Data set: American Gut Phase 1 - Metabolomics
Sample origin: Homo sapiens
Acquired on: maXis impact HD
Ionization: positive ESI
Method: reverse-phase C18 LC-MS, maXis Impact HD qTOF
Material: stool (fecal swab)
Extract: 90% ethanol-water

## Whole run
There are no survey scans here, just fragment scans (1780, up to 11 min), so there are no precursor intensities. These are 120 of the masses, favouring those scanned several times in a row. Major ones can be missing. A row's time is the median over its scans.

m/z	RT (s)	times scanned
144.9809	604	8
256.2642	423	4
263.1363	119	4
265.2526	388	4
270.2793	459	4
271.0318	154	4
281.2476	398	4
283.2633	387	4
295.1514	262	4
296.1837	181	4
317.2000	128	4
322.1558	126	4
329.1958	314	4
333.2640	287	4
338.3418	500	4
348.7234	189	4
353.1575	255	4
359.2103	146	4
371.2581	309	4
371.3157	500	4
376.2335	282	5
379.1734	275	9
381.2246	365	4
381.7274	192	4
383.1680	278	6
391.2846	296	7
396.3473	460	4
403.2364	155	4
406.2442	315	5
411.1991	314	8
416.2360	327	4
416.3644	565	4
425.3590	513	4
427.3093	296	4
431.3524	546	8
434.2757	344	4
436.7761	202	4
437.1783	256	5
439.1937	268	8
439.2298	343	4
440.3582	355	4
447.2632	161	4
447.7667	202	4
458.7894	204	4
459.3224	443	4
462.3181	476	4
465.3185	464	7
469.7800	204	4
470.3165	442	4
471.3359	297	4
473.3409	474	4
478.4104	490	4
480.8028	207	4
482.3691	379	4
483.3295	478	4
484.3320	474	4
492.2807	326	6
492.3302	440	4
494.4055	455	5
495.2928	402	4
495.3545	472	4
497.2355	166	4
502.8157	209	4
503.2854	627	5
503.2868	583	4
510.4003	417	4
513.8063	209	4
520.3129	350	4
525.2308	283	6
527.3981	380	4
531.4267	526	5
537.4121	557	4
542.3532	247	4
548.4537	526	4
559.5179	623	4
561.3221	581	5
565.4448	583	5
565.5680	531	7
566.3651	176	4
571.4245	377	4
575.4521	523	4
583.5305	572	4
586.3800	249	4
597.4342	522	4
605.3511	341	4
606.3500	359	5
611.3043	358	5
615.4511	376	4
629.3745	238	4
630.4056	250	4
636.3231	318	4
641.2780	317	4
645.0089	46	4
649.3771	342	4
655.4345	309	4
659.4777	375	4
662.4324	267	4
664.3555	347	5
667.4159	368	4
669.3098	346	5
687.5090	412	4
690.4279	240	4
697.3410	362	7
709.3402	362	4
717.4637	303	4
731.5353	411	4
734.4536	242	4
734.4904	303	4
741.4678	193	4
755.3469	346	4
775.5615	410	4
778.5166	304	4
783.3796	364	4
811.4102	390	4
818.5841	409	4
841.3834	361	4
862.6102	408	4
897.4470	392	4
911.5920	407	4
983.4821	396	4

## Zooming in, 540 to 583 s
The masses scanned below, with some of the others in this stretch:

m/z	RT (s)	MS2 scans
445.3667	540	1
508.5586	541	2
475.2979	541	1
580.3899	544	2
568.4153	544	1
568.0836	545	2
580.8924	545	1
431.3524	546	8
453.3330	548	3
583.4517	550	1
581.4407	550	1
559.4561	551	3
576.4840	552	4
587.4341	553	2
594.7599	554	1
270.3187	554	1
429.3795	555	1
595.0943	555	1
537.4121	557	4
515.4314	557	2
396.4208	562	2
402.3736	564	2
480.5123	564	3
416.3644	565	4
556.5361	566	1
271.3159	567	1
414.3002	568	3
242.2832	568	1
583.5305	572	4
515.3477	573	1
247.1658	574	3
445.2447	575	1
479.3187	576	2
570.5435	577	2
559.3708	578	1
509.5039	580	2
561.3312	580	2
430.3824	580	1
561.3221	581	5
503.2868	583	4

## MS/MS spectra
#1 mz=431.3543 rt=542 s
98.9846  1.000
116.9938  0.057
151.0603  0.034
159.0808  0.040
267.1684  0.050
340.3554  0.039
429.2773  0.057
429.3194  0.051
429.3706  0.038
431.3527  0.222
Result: Best ion formula, uncertain: C28H47O3+. A better scan would help confirm this. Much of the strong signal is not assigned to this ion.

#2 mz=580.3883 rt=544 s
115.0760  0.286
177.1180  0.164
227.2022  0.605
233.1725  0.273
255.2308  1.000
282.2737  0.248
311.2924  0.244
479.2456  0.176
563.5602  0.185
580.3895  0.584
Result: Low-mass fragments fit 115.0760 C6H11O2+.

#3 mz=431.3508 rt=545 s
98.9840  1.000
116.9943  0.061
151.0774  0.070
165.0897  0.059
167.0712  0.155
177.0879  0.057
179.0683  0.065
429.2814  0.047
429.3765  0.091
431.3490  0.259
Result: Best ion formula, uncertain: C28H47O3+. A better scan would help confirm this. Much of the strong signal is not assigned to this ion.

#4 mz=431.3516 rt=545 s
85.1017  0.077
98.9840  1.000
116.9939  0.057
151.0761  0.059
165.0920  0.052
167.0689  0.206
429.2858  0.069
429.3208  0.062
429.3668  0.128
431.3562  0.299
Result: Best ion formula, uncertain: C28H47O3+. A better scan would help confirm this. Much of the strong signal is not assigned to this ion.

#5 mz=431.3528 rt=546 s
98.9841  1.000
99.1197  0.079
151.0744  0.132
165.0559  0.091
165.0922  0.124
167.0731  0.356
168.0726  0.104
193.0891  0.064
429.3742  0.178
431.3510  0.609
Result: Best ion formula, uncertain: C28H47O3+. A better scan would help confirm this. Much of the strong signal is not assigned to this ion.

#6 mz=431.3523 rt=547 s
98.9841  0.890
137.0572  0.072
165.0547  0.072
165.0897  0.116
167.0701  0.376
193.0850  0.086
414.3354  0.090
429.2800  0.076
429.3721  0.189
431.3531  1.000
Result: Best ion formula, uncertain: C28H47O3+. A better scan would help confirm this.

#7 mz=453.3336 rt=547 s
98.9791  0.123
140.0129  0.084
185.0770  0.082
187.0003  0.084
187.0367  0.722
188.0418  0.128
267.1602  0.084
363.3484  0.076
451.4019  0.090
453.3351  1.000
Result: Best ion formula, uncertain: C30H45O3+. A better scan would help confirm this.

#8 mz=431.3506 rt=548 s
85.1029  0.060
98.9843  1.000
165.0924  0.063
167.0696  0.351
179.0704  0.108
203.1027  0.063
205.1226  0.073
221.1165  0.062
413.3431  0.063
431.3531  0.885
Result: Best ion formula, uncertain: C28H47O3+. A better scan would help confirm this.

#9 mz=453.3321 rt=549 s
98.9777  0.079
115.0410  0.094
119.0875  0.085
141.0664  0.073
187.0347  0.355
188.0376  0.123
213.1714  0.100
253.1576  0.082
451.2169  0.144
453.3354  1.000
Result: Best ion formula, uncertain: C23H50O6P+. A better scan would help confirm this.

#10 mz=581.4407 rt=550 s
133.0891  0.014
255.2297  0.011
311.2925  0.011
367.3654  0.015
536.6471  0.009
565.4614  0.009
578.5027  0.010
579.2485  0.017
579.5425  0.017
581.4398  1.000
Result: Best ion formula, uncertain: C32H62NaO7+. This ion alone may not settle the call.

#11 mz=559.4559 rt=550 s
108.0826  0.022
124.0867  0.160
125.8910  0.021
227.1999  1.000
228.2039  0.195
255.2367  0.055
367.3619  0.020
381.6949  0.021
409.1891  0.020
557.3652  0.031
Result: C32H63O7+; most likely C32H62O7 as [M+H]+. No structure assigned. A better scan would help confirm this.
Possible structures (probability): CCCCCCCCCCCC(=O)OCCOCCOCCOCCOC(=O)CCCCCCCCCCC as [M+H]+, p=45%; CCCCCCCCCCCC(=O)OCCOCCOCCOCCOCCOCCOCCCCCCCC as [M+H-H2O]+, p=7%; other, p=48%
Assigned peaks: 227.1999: C14H27O2+

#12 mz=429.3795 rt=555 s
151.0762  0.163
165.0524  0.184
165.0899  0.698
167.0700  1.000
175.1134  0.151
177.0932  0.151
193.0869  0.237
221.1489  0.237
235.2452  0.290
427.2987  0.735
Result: Unassigned.

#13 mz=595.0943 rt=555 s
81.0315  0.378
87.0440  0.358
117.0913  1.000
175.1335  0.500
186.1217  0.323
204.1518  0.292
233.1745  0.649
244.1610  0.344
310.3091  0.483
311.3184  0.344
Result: Low-mass fragments fit 117.0913 C6H13O2+, 87.0440 C4H7O2+.

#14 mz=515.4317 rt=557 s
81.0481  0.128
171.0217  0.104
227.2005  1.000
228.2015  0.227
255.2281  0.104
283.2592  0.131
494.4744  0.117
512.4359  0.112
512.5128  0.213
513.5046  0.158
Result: Best ion formula, uncertain: C30H59O6+. A better scan would help confirm this.

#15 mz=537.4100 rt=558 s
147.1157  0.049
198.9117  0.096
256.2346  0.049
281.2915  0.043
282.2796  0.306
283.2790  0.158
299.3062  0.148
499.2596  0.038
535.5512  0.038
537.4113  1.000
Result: Best ion formula, uncertain: C30H58NaO6+. This ion alone may not settle the call.

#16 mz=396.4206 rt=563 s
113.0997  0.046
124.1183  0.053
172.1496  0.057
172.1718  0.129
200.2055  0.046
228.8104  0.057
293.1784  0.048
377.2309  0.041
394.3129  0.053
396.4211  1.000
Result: Best ion formula, uncertain: C26H54NO+. A better scan would help confirm this.

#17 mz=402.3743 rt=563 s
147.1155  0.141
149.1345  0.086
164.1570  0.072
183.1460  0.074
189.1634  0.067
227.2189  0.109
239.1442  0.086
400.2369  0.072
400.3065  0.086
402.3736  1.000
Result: Best ion formula, uncertain: C27H48NO+. A better scan would help confirm this.

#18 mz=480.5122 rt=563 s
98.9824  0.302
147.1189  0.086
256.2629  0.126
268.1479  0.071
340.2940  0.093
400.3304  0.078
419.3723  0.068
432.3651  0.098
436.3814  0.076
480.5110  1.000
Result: Best ion formula, uncertain: C32H66NO+. A better scan would help confirm this.

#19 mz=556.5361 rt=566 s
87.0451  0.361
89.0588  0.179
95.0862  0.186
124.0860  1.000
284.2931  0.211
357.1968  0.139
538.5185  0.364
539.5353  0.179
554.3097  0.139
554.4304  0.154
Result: Low-mass fragments fit 124.0860 C6H10N3+, 95.0862 C7H11+, 89.0588 C4H9O2+. Often a marker: 89.0588 (polyethylene glycol unit); isomers are possible.

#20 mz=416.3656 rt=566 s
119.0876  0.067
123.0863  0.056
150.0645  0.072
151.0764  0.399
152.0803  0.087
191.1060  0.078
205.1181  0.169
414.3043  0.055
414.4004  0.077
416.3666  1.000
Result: Unassigned.

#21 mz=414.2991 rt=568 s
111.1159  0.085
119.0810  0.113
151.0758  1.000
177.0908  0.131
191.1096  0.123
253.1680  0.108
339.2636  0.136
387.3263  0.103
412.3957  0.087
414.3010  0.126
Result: Composition C26H40NO3+; not identified further. A better scan would help confirm this.
Assigned peaks: 111.1159: C8H15+; 151.0758: C9H11O2+; 177.0908: C11H13O2+; 253.1680: C14H23NO3+•; 414.3010: C26H40NO3+ (precursor)

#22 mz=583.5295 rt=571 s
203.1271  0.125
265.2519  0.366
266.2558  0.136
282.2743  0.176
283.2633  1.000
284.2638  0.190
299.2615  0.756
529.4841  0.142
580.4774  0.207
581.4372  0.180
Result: Composition C36H71O5+; not identified further. Much of the strong signal is not assigned to this ion.

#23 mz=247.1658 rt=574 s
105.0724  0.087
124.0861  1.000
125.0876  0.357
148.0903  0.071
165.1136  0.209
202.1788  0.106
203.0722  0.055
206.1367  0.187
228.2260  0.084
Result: Composition C12H19N6+; not identified further. A better scan would help confirm this.
Assigned peaks: 124.0861: C6H10N3+ (C6H9N3 lost); 165.1136: C8H13N4+ (C4H6N2 lost)

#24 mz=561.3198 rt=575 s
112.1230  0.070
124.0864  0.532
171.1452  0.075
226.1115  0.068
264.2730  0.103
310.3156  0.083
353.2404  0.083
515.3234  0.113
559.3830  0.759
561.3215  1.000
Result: Low-mass fragments fit 124.0864 C6H10N3+.

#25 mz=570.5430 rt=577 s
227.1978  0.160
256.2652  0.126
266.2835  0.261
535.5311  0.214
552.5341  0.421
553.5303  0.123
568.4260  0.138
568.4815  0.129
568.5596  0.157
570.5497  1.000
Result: Formula candidates: C35H72NO4+, score 0.83. The first would be C35H71NO4 as [M+H]+. If C35H72NO4+: assigned ions: 552.5341 C35H70NO3+, 266.2835 C18H36N+.

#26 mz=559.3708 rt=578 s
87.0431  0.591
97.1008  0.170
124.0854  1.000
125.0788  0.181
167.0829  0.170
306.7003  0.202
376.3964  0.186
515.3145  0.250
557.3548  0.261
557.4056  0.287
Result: Low-mass fragments fit 97.1008 C7H13+, 87.0431 C4H7O2+.

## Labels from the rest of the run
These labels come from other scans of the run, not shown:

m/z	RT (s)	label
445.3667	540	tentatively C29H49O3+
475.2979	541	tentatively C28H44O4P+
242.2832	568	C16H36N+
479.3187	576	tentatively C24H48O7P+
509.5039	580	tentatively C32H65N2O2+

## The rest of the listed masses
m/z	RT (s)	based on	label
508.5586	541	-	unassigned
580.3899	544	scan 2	unassigned
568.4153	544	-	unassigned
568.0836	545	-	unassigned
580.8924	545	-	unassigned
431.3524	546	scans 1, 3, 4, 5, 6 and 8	tentatively C28H47O3+ (the spectrum may be mixed)
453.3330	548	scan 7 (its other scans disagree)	tentatively C30H45O3+
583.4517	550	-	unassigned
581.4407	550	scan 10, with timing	probably [M+Na]+ of the molecule that gives 559.4561 (C32H62O7)
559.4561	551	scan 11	probably C32H62O7 [M+H]+
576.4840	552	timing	probably [M+NH4]+ of the molecule that gives 559.4561 (C32H62O7)
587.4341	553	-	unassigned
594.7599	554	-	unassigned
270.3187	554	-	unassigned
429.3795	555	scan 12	unassigned
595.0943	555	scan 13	unassigned
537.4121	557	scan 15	tentatively C30H58NaO6+
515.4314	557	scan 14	tentatively C30H59O6+
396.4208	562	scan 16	tentatively C26H54NO+
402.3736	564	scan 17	tentatively C27H48NO+
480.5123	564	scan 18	tentatively C32H66NO+
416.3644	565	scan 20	unassigned
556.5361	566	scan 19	unassigned
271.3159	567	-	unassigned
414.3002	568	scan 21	probably C26H40NO3+
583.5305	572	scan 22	probably C36H71O5+ (the spectrum may be mixed)
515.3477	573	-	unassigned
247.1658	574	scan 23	probably C12H19N6+
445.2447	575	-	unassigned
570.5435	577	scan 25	unassigned
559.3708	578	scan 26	unassigned
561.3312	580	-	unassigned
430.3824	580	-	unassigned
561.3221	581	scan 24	unassigned
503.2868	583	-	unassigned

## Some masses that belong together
- At 551 s, 3 masses probably come from one molecule, C32H62O7: 559.4561 [M+H]+, 581.4407 [M+Na]+ and 576.4840 [M+NH4]+.